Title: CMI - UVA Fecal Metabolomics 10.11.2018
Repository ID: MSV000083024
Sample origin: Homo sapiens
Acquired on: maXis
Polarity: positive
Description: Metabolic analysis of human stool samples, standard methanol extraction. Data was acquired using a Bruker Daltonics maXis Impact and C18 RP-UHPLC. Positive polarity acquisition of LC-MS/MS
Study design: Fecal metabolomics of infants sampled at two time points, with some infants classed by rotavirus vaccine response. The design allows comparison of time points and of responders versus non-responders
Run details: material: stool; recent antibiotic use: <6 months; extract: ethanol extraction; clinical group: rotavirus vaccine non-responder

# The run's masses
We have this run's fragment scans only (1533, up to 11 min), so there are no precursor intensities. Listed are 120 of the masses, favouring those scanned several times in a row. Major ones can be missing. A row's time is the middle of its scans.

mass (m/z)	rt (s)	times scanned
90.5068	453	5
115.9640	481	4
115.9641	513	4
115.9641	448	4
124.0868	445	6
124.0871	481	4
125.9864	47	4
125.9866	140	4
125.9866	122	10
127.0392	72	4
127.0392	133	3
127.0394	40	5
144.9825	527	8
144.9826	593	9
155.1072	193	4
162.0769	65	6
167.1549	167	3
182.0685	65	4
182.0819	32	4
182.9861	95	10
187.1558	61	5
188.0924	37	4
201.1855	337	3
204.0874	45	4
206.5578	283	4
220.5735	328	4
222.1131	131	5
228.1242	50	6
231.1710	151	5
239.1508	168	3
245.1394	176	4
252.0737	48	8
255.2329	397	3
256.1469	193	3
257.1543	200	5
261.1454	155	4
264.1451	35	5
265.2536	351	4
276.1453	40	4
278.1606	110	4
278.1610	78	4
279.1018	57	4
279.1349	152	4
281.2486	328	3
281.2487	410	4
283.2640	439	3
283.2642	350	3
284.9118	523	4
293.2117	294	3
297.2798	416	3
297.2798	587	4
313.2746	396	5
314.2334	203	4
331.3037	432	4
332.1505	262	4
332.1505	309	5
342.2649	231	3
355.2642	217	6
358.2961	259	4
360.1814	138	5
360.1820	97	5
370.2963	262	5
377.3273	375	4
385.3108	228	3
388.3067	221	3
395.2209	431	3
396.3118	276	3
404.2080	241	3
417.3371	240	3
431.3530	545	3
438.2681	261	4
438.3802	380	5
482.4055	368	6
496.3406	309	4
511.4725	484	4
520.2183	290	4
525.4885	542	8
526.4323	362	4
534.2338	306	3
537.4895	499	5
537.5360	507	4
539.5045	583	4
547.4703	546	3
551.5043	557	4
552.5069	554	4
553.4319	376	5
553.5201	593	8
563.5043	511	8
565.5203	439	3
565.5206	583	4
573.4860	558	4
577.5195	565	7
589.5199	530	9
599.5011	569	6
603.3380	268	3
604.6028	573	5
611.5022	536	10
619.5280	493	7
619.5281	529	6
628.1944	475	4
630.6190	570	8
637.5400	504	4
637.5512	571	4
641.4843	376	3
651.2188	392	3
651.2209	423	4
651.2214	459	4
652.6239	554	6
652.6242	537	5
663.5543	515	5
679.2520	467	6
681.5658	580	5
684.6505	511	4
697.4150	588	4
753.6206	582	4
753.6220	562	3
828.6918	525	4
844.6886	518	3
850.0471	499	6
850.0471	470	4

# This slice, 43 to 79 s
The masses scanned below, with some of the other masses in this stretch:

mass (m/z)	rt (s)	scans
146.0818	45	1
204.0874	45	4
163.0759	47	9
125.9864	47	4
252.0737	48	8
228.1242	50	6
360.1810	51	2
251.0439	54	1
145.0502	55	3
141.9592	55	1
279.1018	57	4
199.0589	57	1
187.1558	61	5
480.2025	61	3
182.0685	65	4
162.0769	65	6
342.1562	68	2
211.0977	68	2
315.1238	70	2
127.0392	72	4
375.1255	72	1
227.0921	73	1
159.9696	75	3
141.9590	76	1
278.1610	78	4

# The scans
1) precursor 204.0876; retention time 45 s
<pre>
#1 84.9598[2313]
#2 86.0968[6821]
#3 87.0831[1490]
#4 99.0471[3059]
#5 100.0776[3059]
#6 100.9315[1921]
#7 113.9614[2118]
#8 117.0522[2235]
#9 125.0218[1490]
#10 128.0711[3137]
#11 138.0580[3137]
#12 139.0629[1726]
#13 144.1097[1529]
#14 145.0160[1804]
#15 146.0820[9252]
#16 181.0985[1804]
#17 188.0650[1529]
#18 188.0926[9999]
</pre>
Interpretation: Tentative composition C8H14NO5+. Some main peaks are unassigned, so the spectrum may be mixed.

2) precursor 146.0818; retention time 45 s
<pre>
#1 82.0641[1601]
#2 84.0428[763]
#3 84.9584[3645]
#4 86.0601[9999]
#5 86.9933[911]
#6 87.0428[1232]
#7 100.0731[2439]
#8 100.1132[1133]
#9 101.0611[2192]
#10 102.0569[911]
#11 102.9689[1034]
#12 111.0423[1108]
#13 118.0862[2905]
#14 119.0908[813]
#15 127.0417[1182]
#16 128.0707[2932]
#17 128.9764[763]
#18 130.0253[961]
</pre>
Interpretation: Peaks explained: 128.0707 C6H10NO2+, 118.0862 C5H12NO2+, 86.0601 C4H8NO+. The ion is C6H12NO3+.

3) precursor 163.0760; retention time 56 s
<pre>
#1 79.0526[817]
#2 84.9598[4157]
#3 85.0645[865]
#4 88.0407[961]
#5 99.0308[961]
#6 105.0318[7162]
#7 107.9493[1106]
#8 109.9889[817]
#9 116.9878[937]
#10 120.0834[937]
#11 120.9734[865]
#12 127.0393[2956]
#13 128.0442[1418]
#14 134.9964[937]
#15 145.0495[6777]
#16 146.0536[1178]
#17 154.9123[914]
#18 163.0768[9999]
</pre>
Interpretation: The ion is C10H11O2+. This scan alone may not settle the call. Some main peaks are unassigned, so the spectrum may be mixed.

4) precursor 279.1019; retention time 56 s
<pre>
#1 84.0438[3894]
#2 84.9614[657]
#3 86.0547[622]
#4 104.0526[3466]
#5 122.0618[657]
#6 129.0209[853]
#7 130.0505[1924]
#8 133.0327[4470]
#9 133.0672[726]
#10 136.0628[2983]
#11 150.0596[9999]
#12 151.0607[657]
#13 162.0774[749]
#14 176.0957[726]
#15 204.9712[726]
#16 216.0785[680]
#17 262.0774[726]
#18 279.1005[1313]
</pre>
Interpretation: Neutral losses: C5H7NO3 to 150.0596. Assigned ions: 133.0327 C5H9O2S+, 104.0526 C4H10NS+, 84.0438 C4H6NO+. The ion is C10H19N2O5S+. Class: Carboxylic acids and derivatives.

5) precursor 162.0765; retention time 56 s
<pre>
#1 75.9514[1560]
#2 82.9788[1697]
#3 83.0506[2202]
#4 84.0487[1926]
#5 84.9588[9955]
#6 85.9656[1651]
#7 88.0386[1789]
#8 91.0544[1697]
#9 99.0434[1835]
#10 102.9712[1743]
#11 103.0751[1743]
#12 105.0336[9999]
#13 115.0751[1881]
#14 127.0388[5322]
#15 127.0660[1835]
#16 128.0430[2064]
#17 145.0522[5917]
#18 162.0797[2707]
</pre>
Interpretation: Neutral losses: H2O + NH3 to 127.0388. The ion is C6H12NO4+. Some main peaks are unassigned, so the spectrum may be mixed.

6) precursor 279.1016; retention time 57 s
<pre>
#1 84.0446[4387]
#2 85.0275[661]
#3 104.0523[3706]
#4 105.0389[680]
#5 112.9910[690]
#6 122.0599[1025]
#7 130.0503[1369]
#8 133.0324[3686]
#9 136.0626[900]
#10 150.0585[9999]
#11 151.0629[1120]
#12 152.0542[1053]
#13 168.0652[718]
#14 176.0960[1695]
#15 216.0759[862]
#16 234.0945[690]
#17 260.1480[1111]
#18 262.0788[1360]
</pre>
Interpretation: Neutral losses: C5H7NO3 to 150.0585. [M+H]+ of C10H18N2O5S, probably gamma-Glutamylmethionine, CSCCC(NC(=O)CCC(N)C(=O)O)C(=O)O. Class: Carboxylic acids and derivatives.
Candidates for C10H18N2O5S [M+H]+, with the chance of each:
- gamma-Glutamylmethionine, CSCCC(NC(=O)CCC(N)C(=O)O)C(=O)O: 79%
- other: 21%

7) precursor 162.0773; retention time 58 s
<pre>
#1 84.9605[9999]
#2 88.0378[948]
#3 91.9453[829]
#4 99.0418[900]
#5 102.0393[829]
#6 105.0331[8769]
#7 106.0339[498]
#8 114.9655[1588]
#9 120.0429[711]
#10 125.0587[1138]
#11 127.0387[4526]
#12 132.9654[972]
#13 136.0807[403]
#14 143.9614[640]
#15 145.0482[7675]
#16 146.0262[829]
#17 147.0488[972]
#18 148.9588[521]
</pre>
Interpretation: The ion is C6H12NO4+. This scan alone may not settle the call. Some main peaks are unassigned, so the spectrum may be mixed.

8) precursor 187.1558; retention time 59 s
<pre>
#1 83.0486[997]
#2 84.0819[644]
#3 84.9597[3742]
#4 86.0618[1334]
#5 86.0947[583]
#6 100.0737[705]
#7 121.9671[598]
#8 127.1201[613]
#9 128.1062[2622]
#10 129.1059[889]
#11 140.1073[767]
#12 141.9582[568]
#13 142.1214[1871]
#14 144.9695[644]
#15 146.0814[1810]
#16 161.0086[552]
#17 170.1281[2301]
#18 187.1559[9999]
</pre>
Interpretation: Neutral losses: NH3 to 170.1281. Tentative composition C8H19N4O+. This spectrum alone may not be enough to confirm it.

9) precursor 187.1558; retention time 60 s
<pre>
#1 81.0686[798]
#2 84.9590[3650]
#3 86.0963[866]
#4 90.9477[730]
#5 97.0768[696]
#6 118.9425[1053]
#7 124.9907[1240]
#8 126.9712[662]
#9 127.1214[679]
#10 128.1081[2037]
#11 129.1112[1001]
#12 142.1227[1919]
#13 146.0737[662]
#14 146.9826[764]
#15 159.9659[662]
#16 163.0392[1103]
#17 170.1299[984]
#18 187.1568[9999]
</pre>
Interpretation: Neutral losses: NH3 to 170.1299. Tentative composition C8H19N4O+. This spectrum alone may not be enough to confirm it.

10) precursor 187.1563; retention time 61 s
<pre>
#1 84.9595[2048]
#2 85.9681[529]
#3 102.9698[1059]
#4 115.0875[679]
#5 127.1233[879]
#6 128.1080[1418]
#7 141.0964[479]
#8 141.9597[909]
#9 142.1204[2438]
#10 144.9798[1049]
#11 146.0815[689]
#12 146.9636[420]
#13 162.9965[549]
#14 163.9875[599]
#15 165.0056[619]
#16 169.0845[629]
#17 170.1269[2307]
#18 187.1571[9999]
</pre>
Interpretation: By mass alone: 128.1080 C7H14NO+, 127.1233 C7H15N2+, 115.0875 C5H11N2O+. No formula scored well. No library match.

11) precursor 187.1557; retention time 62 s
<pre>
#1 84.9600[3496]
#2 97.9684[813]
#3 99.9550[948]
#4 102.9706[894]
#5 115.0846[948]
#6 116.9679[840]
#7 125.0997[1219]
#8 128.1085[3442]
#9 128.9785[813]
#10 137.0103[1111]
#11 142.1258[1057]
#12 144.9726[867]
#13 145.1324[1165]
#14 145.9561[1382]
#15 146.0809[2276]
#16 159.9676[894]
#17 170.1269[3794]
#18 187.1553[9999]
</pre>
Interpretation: Tentative composition C8H19N4O+. This spectrum alone may not be enough to confirm it.

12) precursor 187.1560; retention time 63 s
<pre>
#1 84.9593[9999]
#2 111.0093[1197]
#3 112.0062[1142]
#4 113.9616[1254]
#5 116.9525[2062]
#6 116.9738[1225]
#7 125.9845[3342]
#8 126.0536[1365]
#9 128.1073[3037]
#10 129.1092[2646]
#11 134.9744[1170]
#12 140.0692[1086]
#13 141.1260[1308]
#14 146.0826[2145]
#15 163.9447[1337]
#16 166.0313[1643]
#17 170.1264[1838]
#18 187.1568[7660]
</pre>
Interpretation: Tentative composition C8H19N4O+. This spectrum alone may not be enough to confirm it. Some main peaks are unassigned, so the spectrum may be mixed.

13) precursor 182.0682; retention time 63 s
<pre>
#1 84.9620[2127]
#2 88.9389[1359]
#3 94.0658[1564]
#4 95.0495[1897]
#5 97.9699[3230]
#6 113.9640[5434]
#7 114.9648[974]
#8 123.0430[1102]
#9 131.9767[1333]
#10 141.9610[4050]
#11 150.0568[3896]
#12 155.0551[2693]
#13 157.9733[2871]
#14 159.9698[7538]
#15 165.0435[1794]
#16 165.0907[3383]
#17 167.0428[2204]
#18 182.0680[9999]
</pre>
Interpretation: No formula scored well. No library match.

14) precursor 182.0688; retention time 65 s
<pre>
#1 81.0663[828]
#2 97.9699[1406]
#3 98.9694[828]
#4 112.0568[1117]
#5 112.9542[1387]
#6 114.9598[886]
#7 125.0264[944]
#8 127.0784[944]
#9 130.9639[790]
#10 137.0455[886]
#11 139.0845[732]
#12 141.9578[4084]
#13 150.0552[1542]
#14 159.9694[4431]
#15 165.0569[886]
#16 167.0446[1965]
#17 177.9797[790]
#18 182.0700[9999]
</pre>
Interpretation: No formula scored well. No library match.

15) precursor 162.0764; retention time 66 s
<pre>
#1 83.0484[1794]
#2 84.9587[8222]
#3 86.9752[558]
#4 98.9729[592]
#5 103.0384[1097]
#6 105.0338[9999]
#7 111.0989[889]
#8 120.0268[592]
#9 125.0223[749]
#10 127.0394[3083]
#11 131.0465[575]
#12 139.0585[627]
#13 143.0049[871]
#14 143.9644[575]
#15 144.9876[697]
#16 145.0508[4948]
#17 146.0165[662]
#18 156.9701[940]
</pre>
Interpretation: Neutral losses: NH3 to 145.0508, H2O + NH3 to 127.0394. The ion is C6H12NO4+. This scan alone may not settle the call. Some main peaks are unassigned, so the spectrum may be mixed.

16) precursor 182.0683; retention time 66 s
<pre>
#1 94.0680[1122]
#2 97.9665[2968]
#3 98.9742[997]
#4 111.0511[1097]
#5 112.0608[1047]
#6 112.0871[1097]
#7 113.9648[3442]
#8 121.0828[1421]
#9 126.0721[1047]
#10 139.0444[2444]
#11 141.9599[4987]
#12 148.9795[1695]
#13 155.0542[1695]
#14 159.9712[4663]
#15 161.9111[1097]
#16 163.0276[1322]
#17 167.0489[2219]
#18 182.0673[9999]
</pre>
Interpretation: No formula scored well. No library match.

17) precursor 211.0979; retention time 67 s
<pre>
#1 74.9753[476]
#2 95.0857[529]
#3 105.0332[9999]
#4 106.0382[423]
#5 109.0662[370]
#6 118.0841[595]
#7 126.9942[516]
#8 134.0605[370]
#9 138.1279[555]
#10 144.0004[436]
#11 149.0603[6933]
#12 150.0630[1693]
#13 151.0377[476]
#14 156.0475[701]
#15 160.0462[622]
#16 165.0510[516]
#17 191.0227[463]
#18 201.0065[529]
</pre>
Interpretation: [M+H]+ of C11H14O4, probably 2-(2-Hydroxyethoxy)ethyl benzoate, O=C(OCCOCCO)c1ccccc1. Class: Benzene and substituted derivatives. This scan alone may not settle the call.
Candidates for C11H14O4 [M+H]+, with the chance of each:
- 2-(2-Hydroxyethoxy)ethyl benzoate, O=C(OCCOCCO)c1ccccc1: 76%
- other: 24%

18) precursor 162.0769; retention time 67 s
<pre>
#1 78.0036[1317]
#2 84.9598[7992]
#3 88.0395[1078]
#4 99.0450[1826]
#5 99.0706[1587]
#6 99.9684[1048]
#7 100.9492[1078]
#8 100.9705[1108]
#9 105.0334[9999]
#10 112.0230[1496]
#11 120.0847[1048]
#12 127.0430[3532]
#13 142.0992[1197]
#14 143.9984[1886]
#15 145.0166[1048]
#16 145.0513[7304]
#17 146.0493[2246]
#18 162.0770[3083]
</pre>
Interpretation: Neutral losses: NH3 to 145.0513. Tentative composition C6H12NO4+. This scan alone may not settle the call. Some main peaks are unassigned, so the spectrum may be mixed.

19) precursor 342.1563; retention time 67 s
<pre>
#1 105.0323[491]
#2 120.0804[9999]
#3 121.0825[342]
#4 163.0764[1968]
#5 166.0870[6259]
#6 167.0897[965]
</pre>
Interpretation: By mass alone: 166.0870 C9H12NO2+, 120.0804 C8H10N+. No formula scored well. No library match.

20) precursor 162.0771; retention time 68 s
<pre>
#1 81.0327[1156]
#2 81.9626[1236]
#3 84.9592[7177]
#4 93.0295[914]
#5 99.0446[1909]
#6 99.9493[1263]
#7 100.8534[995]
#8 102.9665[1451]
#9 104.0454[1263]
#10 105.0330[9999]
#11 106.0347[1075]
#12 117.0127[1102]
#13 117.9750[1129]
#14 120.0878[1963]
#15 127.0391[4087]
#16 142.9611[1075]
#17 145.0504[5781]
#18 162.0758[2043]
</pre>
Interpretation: Neutral losses: NH3 to 145.0504, H2O + NH3 to 127.0391. Tentative composition C6H12NO4+. This scan alone may not settle the call. Some main peaks are unassigned, so the spectrum may be mixed.

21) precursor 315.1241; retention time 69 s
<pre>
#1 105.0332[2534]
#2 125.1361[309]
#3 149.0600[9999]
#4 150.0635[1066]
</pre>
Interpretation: Ion C18H19O5+, likely [M+H]+ of C18H18O5; structure open. This scan alone may not settle the call.
Candidates for C18H18O5 [M+H]+, with the chance of each:
- Diethylene glycol dibenzoate, O=C(OCCOCCOC(=O)c1ccccc1)c1ccccc1: 33%
- other: 67%

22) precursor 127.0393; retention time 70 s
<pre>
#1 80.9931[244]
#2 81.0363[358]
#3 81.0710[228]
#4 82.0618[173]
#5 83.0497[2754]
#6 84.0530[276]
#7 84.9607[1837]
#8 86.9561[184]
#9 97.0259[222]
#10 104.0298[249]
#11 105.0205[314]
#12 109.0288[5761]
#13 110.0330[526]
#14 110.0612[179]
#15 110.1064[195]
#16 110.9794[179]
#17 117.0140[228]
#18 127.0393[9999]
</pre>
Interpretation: Neutral losses: H2O to 109.0288, CO2 to 83.0497. Tentative composition C6H7O3+. This scan alone may not settle the call.

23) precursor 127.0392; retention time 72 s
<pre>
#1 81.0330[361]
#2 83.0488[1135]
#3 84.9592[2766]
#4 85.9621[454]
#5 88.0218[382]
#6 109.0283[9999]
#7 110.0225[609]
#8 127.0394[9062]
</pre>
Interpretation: Neutral losses: H2O to 109.0283, CO2 to 83.0488. The ion is C6H7O3+. This scan alone may not settle the call.

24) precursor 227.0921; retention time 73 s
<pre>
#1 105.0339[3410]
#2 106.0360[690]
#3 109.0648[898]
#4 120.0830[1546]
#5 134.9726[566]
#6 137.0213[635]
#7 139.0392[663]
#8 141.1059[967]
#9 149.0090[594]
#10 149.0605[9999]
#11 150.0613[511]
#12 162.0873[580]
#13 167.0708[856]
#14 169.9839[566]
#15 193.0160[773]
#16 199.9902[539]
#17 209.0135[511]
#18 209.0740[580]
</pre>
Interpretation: The ion is C11H15O5+.
Candidates for C11H14O5 [M+H]+, with the chance of each:
- Genipin, COC(=O)C1=COC(O)C2C(CO)=CCC12: 10%
- COC(=O)C1=COC(O)C2(O)C(C)C=CC12: 5%
- other: 85%

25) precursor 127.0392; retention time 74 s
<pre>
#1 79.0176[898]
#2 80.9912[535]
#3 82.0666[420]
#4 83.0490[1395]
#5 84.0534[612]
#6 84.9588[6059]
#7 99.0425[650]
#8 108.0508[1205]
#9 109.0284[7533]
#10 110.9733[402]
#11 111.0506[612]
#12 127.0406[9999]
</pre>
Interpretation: Neutral losses: H2O to 109.0284, CO2 to 83.0490. The ion is C6H7O3+. This scan alone may not settle the call.

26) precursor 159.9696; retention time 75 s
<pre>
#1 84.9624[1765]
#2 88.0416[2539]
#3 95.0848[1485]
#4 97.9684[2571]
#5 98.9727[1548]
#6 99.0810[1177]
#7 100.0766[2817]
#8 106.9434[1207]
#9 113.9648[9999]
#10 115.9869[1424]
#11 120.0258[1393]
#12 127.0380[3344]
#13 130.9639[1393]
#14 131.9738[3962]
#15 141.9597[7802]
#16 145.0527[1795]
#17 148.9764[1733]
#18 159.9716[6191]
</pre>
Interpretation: Reads as inorganic or metal-containing ion.

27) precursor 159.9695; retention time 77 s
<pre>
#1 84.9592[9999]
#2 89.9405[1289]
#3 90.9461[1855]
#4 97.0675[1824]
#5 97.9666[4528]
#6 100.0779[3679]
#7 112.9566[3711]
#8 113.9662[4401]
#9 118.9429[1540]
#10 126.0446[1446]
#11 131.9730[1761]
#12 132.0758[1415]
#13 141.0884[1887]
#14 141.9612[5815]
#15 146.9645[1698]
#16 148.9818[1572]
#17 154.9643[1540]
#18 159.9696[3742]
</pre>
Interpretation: Reads as inorganic or metal-containing ion.

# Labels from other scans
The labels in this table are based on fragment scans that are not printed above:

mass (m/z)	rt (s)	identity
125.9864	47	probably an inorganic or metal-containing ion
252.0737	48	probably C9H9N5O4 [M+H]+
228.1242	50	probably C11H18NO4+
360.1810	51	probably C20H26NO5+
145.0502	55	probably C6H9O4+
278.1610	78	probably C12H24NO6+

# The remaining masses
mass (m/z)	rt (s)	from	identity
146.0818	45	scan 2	C6H12NO3+
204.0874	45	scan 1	tentatively C8H14NO5+ (the spectrum may be mixed)
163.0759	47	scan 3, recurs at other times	probably C10H11O2+ (the spectrum may be mixed) (perhaps background, or a peak's tail)
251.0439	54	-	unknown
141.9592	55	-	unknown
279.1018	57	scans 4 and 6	likely gamma-Glutamylmethionine, C10H18N2O5S [M+H]+
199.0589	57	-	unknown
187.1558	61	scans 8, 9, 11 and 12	tentatively C8H19N4O+
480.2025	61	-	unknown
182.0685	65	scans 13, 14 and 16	unknown
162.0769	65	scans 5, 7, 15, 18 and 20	probably C6H12NO4+ (the spectrum may be mixed)
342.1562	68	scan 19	unknown
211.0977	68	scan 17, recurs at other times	likely 2-(2-Hydroxyethoxy)ethyl benzoate, C11H14O4 [M+H]+, usually a lab contaminant (perhaps background, or a peak's tail)
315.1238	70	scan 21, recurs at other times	probably C18H18O5 [M+H]+ (perhaps background, or a peak's tail)
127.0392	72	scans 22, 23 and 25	tentatively C6H7O3+
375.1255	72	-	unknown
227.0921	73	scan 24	C11H15O5+
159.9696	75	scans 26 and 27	probably an inorganic or metal-containing ion
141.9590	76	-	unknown